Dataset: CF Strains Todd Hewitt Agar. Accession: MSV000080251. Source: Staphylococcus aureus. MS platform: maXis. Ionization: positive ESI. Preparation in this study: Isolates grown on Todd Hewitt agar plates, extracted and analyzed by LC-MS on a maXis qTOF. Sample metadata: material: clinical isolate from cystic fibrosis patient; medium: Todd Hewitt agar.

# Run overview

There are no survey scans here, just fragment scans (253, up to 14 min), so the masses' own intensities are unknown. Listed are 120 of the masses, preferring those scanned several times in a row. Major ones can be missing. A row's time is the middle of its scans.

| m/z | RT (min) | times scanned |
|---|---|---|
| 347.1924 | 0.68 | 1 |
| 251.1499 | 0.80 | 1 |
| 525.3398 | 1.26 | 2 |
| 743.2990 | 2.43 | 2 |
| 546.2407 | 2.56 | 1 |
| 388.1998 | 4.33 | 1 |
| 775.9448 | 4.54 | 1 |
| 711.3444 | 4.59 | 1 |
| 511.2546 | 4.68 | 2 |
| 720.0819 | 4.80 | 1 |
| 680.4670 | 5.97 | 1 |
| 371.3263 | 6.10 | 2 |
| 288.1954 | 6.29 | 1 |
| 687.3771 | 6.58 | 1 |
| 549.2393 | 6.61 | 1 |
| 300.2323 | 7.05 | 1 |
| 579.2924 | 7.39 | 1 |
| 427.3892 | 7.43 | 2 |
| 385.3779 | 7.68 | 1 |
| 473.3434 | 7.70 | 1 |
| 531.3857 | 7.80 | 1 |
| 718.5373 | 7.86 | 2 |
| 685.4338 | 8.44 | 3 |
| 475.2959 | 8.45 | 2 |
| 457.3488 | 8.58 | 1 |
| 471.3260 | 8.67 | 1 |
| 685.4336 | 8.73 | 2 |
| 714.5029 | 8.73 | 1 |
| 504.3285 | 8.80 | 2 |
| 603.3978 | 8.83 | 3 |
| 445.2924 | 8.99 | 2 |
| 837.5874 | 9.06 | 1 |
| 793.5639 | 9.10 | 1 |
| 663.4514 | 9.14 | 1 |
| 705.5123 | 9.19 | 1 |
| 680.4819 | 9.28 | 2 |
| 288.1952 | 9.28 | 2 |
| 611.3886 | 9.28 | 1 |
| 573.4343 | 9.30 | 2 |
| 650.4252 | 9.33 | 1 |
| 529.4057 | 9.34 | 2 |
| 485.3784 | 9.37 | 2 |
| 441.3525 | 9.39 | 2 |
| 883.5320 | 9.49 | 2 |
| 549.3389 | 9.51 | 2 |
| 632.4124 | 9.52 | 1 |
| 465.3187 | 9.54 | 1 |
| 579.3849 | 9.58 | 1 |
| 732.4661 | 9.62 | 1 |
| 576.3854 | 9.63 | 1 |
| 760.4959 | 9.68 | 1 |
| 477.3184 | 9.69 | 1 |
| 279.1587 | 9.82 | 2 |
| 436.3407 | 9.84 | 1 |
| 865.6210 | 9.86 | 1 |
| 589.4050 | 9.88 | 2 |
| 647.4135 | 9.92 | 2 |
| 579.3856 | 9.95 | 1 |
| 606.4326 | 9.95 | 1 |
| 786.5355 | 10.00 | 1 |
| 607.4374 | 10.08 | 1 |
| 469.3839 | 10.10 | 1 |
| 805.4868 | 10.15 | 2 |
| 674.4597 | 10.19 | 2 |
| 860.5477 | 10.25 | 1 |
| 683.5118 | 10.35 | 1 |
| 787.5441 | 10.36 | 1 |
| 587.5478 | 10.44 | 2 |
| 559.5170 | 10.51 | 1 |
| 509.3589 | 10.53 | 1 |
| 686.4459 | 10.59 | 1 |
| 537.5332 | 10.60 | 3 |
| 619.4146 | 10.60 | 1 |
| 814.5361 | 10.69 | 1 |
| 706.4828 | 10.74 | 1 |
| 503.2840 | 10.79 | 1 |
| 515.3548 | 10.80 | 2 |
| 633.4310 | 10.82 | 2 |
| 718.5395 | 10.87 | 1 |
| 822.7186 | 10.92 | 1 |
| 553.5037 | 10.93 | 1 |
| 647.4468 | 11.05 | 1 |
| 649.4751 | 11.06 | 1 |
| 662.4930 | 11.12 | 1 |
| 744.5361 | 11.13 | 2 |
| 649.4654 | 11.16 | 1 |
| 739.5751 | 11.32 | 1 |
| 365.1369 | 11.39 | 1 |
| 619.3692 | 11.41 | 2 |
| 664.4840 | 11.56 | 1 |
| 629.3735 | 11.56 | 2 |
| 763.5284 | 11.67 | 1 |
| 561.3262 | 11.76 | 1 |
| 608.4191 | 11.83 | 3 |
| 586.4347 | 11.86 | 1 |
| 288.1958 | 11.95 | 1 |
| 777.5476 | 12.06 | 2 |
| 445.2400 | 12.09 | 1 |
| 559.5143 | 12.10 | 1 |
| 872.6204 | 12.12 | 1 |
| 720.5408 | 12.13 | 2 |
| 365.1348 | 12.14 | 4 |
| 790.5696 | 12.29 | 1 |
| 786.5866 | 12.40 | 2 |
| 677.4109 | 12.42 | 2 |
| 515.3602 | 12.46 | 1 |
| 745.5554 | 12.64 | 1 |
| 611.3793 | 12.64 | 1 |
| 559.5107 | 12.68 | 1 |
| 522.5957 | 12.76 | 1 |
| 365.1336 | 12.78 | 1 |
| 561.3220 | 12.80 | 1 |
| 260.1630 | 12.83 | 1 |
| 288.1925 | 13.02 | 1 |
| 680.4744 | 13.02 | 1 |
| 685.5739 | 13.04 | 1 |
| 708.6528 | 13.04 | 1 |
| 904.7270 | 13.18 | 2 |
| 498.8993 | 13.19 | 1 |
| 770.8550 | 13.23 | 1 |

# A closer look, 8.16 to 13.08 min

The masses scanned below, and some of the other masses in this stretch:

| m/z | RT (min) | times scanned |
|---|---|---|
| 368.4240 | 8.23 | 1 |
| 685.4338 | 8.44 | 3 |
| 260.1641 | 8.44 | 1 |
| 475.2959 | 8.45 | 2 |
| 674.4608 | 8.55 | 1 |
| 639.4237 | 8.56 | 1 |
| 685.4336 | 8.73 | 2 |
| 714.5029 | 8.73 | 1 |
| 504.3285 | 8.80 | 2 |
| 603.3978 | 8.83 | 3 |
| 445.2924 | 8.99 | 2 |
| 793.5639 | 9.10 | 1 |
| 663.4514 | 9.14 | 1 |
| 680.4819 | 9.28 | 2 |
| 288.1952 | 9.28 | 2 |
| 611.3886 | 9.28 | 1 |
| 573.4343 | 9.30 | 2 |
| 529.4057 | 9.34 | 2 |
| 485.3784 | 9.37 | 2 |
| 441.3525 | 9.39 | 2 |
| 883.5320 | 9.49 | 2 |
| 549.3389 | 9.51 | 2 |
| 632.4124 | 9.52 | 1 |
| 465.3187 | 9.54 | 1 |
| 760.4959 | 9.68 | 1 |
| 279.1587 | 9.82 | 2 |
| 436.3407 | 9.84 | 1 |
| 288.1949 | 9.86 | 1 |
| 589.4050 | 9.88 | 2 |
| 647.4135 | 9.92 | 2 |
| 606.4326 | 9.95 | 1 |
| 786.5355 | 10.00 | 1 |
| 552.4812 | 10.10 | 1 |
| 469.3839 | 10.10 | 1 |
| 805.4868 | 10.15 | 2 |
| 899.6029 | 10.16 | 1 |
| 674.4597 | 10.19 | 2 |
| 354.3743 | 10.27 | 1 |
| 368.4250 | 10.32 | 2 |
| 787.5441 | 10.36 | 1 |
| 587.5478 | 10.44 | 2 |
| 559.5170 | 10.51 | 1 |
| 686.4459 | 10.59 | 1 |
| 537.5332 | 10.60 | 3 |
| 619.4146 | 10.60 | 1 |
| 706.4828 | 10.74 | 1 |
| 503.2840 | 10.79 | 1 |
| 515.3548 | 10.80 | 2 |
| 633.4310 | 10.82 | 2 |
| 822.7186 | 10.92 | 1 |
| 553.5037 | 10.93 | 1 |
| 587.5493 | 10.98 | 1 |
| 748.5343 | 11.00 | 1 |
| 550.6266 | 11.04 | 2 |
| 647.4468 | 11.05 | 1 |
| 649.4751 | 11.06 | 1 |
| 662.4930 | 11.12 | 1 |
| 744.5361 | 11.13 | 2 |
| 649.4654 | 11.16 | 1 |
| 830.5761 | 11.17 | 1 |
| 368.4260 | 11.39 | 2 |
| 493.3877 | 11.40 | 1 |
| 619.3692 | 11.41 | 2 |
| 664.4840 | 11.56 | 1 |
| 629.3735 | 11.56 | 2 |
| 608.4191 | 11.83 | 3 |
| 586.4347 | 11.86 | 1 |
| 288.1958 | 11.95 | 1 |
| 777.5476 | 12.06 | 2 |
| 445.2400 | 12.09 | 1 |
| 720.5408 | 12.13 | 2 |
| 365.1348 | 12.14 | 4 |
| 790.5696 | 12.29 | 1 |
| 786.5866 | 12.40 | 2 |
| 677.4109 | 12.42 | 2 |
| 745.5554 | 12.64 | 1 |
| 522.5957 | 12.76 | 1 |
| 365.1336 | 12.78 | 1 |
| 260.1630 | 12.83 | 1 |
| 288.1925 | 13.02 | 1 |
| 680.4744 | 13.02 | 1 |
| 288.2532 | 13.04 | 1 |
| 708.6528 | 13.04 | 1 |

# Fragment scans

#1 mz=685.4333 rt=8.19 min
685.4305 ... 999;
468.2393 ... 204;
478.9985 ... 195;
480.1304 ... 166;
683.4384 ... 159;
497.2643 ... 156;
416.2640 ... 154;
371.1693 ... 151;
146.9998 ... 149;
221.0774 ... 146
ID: The ion is C42H63NaO4P+. Another ion of the same compound would help confirm this.

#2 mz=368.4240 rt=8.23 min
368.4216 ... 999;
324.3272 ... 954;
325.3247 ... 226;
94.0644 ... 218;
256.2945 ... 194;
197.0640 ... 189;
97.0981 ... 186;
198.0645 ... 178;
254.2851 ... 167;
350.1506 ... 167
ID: Ion formula probably C25H54N+. This scan alone may not settle the call. Much of the strong signal is not assigned to this ion.

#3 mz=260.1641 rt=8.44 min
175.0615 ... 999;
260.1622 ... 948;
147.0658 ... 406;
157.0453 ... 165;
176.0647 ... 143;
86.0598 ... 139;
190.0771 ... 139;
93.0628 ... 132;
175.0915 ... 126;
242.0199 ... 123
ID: Tentatively 2-heptyl-3-hydroxy-4(1H)-Quinolone, CCCCCCCc1nc2ccccc2c(O)c1O (C16H21NO2, [M+H]+).

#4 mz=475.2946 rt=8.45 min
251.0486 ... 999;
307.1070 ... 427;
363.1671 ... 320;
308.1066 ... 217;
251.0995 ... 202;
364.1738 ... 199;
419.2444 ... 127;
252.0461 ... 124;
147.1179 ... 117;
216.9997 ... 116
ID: Ion formula probably C28H44O4P+.

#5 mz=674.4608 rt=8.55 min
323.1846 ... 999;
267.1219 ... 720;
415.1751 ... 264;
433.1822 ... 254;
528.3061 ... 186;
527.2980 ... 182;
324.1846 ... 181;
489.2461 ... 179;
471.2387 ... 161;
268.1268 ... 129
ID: Likely CC(C)(C)c1cc(CCC(=O)OCC(CO)(CO)COC(=O)CCc2cc(C(C)(C)C)c(O)c(C(C)(C)C)c2)cc(C(C)(C)C)c1O (C39H60O8, [M+NH4]+). Estimated probability 0.76.
Candidates for C39H60O8 [M+NH4]+, with the chance of each:
  CC(C)(C)c1cc(CCC(=O)OCC(CO)(CO)COC(=O)CCc2cc(C(C)(C)C)c(O)c(C(C)(C)C)c2)cc(C(C)(C)C)c1O (0.76)
  something else (0.24)
Peak assignments:
  m/z 489.2461 C27H37O8+
  m/z 433.1822 C23H29O8+
  m/z 323.1846 C18H27O5+
  m/z 267.1219 C14H19O5+

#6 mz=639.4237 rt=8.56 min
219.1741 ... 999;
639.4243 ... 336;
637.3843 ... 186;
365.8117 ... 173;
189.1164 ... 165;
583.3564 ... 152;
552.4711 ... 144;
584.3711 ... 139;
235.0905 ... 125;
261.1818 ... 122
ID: Ion formula probably C39H59O7+. Another ion of the same compound would help confirm this. Estimated probability 0.56.
Peak assignments:
  m/z 639.4243 C39H59O7+ precursor
  m/z 583.3564 C35H51O7+ (loss of C4H8)
  m/z 261.1818 C17H25O2+
  m/z 219.1741 C15H23O+

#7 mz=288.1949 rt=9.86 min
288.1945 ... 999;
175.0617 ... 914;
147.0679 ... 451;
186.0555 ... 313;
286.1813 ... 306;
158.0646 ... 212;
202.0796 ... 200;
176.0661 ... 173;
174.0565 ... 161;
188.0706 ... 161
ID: The ion is C18H26NO2+.

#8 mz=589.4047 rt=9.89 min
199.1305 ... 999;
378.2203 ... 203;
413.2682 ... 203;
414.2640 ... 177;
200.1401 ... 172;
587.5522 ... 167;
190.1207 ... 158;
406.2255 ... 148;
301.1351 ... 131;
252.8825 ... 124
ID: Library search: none. Formula: undetermined.

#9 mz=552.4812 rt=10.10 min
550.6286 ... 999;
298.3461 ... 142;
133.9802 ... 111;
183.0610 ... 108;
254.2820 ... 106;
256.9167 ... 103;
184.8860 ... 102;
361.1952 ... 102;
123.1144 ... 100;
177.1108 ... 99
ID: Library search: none. Formula: undetermined.

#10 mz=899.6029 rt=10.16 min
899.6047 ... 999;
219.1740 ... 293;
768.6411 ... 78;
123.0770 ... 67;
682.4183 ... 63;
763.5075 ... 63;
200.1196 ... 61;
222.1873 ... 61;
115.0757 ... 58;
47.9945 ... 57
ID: Ion formula probably C56H83O9+. Another ion of the same compound would help confirm this. Estimated probability 0.74.
Peak assignments:
  m/z 899.6047 C56H83O9+ precursor
  m/z 763.5075 C47H71O8+
  m/z 219.1740 C15H23O+
  m/z 115.0757 C6H11O2+

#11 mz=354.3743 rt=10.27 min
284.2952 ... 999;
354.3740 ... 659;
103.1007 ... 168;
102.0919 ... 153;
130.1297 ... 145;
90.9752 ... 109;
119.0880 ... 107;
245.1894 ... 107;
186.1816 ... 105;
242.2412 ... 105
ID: Tentatively N-undecyldodecanamide, CCCCCCCCCCCNC(=O)CCCCCCCCCCC or a related isomer (C23H47NO, [M+H]+). Estimated probability 0.51.
Peak assignments:
  m/z 354.3740 C23H48NO+ precursor
  m/z 284.2952 C18H38NO+ (loss of C5H10)
  m/z 102.0919 C5H12NO+

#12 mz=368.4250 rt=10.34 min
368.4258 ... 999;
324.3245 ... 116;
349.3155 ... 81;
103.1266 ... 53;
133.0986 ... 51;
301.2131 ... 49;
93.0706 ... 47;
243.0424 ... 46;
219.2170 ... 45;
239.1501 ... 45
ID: The ion is C25H54N+. This scan alone may not settle the call.

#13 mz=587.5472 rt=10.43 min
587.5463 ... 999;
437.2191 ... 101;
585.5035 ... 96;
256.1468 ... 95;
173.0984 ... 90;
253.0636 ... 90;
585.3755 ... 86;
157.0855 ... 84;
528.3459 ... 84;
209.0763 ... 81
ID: Ion formula probably C36H72N2NaO2+. Another ion of the same compound would help confirm this.

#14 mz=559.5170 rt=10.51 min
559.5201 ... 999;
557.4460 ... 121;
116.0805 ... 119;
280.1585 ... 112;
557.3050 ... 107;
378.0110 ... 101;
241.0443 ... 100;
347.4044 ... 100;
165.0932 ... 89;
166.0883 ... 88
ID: Ion formula probably C34H68N2NaO2+. Another ion of the same compound would help confirm this.

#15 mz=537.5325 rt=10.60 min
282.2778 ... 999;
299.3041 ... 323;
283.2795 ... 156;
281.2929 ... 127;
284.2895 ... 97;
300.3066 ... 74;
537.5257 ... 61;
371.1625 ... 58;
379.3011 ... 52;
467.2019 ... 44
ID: Likely formula C34H68N2O2 ([M+H]+, ion C34H69N2O2+). This scan alone may not settle the call. Estimated probability 0.77.
Candidates for C34H68N2O2 [M+H]+, with the chance of each:
  N-[2-(hexadecanoylamino)ethyl]hexadecanamide, CCCCCCCCCCCCCCCC(=O)NCCNC(=O)CCCCCCCCCCCCCCC (0.28)
  2-hexyl-N-[2-(2-hexyldecanoylamino)ethyl]decanamide, CCCCCCCCC(CCCCCC)C(=O)NCCNC(=O)C(CCCCCC)CCCCCCCC (0.03)
  something else (0.69)
Peak assignments:
  m/z 299.3041 C18H39N2O+
  m/z 282.2778 C18H36NO+
  m/z 281.2929 C18H37N2+

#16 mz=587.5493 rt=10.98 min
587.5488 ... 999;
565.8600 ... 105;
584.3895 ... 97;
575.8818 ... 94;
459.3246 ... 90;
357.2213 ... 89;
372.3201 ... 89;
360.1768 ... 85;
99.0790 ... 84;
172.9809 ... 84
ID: Ion formula probably C36H72N2NaO2+. Another ion of the same compound would help confirm this.

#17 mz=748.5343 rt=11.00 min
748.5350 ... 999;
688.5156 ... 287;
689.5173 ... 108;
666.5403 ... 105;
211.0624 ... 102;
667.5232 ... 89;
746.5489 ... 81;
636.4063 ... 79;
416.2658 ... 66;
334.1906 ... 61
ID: Ion formula probably C41H75NNaO9+. Another ion of the same compound would help confirm this. Estimated probability 0.69.
Peak assignments:
  m/z 748.5350 C41H75NNaO9+ precursor
  m/z 636.4063 C33H59NNaO9+
  m/z 416.2658 C21H38NO7+

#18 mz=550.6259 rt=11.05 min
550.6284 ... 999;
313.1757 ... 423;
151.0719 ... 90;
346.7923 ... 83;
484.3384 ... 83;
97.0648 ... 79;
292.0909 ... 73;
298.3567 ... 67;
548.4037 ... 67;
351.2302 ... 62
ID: Ion formula probably C38H80N+. This scan alone may not settle the call.

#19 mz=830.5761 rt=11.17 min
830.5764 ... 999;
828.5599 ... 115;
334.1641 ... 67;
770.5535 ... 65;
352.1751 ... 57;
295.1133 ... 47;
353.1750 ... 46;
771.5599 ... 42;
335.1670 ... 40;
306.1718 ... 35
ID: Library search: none. Formula: undetermined. Mass differences fit C2H4O2 to 770.5535.

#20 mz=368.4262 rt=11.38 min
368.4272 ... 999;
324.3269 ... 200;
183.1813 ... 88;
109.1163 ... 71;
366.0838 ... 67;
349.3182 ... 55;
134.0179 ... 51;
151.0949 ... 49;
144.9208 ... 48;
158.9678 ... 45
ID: Ion formula probably C25H54N+. This scan alone may not settle the call.

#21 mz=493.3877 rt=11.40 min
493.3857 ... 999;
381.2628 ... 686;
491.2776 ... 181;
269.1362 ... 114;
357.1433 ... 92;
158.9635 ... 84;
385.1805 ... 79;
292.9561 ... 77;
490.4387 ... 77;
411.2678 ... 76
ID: Ion formula probably C28H54NaO5+. This scan alone may not settle the call.

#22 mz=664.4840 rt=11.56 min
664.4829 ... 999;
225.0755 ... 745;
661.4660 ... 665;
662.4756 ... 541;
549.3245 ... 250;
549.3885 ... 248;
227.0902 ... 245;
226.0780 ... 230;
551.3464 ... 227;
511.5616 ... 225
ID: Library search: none. Formula: undetermined.

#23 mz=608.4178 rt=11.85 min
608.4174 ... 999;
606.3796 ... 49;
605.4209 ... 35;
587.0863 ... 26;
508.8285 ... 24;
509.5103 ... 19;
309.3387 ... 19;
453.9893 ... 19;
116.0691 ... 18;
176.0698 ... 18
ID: Ion formula probably C36H60NNaO3P+. Another ion of the same compound would help confirm this.

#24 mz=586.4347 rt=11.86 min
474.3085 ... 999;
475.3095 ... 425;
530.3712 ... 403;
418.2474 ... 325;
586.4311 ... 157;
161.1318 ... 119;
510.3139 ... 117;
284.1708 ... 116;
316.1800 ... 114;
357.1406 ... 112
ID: Likely formula C36H60NO3P ([M+H]+, ion C36H61NO3P+). This scan alone may not settle the call. Estimated probability 0.74.
Peak assignments:
  m/z 586.4311 C36H61NO3P+ precursor
  m/z 530.3712 C32H53NO3P+ (loss of C4H8)
  m/z 474.3085 C28H45NO3P+
  m/z 418.2474 C24H37NO3P+
  m/z 161.1318 C12H17+

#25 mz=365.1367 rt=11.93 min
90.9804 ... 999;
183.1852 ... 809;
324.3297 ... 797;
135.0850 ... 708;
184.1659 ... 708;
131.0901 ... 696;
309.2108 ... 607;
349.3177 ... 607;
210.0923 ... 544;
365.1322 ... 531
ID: Ion formula probably C20H22NaO5+. This scan alone may not settle the call. Much of the strong signal is not assigned to this ion.

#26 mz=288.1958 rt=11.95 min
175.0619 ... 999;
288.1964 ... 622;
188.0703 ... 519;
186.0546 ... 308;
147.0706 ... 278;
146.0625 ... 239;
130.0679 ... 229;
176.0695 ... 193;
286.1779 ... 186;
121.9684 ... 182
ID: The ion is C18H26NO2+.

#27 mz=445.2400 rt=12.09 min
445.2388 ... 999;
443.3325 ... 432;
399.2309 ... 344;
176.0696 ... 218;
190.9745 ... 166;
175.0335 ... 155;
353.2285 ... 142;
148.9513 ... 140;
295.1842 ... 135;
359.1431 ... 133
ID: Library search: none. Formula: undetermined. Mass differences fit CH2O2 to 399.2309.

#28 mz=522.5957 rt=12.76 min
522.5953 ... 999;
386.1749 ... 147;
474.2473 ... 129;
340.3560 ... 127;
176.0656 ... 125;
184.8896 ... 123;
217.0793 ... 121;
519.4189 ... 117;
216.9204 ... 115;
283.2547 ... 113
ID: Ion formula probably C36H76N+. This scan alone may not settle the call. Much of the strong signal is not assigned to this ion.

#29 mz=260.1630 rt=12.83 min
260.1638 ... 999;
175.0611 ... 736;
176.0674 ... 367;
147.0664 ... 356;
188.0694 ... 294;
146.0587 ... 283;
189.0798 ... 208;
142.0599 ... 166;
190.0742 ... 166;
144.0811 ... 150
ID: Likely formula C16H21NO2 ([M+H]+, ion C16H22NO2+).

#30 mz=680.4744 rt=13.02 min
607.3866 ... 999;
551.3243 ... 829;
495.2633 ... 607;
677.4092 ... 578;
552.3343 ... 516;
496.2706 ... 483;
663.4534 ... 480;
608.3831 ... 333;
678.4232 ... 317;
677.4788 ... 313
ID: Ion formula probably C42H67NO4P+. This scan alone may not settle the call. Estimated probability 0.69.
Peak assignments:
  m/z 663.4534 C42H64O4P+ (loss of NH3)
  m/z 608.3831 C37H55NO4P+ (loss of C5H12)
  m/z 607.3866 C38H56O4P+ (loss of C4H11N)
  m/z 551.3243 C34H48O4P+
  m/z 495.2633 C30H40O4P+

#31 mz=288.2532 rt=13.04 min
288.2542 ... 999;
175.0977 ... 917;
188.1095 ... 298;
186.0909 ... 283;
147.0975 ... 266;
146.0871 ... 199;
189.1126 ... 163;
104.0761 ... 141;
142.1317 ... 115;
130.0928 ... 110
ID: Ion formula probably C16H34NO3+. Much of the strong signal is not assigned to this ion.

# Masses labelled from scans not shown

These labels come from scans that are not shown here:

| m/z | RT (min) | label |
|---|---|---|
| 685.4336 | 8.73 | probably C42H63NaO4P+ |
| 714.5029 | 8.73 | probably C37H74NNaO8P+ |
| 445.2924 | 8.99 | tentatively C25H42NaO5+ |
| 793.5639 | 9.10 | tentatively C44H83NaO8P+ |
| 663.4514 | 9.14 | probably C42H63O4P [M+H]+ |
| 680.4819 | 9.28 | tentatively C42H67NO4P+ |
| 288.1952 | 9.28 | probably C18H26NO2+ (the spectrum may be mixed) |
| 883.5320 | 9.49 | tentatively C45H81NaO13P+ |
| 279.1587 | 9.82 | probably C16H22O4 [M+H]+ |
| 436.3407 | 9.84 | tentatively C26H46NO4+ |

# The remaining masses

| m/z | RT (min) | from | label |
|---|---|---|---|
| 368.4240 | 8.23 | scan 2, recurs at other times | tentatively C25H54N+ (the spectrum may be mixed) (perhaps background, or a peak's tail) |
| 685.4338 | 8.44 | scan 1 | probably C42H63NaO4P+ |
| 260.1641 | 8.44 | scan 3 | tentatively 2-heptyl-3-hydroxy-4(1H)-Quinolone, C16H21NO2 [M+H]+ |
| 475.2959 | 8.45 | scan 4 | tentatively C28H44O4P+ |
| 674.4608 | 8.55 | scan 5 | likely CC(C)(C)c1cc(CCC(=O)OCC(CO)(CO)COC(=O)CCc2cc(C(C)(C)C)c(O)c(C(C)(C)C)c2)cc(C(C)(C)C)c1O, C39H60O8 [M+NH4]+, usually a lab contaminant |
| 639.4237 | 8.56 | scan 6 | tentatively C39H59O7+ |
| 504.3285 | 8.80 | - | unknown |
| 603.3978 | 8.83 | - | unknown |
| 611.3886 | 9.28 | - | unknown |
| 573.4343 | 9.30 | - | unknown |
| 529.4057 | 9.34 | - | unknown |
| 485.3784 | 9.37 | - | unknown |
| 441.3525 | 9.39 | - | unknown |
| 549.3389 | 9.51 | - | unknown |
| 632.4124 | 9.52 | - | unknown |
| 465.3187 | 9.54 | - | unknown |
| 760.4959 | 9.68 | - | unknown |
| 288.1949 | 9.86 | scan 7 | probably C18H26NO2+ |
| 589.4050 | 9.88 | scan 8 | unknown |
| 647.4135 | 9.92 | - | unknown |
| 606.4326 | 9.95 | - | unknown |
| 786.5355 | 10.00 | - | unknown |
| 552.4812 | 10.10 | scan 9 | unknown |
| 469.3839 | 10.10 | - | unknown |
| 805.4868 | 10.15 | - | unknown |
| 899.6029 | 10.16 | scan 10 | tentatively C56H83O9+ |
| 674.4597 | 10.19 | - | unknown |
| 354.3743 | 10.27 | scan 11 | tentatively N-undecyldodecanamide or an isomer, C23H47NO [M+H]+ |
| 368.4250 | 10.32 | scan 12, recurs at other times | probably C25H54N+ (perhaps background, or a peak's tail) |
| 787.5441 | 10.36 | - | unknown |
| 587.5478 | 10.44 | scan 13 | tentatively C36H72N2NaO2+ |
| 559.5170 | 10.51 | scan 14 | tentatively C34H68N2NaO2+ |
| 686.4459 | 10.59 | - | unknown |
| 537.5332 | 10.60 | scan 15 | probably C34H68N2O2 [M+H]+ |
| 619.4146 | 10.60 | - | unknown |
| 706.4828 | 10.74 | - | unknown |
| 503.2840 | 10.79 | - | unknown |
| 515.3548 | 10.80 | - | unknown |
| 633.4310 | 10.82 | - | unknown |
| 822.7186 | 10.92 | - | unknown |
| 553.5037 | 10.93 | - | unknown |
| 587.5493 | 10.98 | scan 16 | tentatively C36H72N2NaO2+ |
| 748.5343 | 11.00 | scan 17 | tentatively C41H75NNaO9+ |
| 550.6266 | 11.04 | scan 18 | tentatively C38H80N+ |
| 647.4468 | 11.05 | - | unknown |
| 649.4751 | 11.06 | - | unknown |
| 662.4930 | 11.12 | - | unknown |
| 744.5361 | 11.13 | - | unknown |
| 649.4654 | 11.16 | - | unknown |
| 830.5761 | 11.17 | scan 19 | unknown |
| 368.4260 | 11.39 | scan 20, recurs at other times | tentatively C25H54N+ (perhaps background, or a peak's tail) |
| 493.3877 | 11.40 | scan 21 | tentatively C28H54NaO5+ |
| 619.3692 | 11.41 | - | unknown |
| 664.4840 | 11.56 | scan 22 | unknown |
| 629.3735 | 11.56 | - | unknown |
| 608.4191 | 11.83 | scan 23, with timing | probably [M+Na]+ of the molecule that gives 586.4347 (C36H60NO3P) |
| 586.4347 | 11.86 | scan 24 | probably C36H60NO3P [M+H]+ |
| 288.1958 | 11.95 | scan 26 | probably C18H26NO2+ |
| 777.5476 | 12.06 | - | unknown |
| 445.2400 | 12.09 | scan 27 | unknown |
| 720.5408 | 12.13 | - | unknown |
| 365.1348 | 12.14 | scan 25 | tentatively C20H22NaO5+ (the spectrum may be mixed) |
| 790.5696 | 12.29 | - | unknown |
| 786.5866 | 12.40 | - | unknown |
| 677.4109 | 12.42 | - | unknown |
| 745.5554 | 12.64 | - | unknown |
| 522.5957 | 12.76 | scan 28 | tentatively C36H76N+ (the spectrum may be mixed) |
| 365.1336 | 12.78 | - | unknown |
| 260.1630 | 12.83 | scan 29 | probably C16H21NO2 [M+H]+ |
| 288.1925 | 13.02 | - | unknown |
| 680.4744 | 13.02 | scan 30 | tentatively C42H67NO4P+ |
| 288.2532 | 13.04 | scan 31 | tentatively C16H34NO3+ (the spectrum may be mixed) |
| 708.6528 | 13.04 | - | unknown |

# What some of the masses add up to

- At 11.86 min, 2 masses probably come from one molecule, C36H60NO3P: 586.4347 [M+H]+ and 608.4191 [M+Na]+.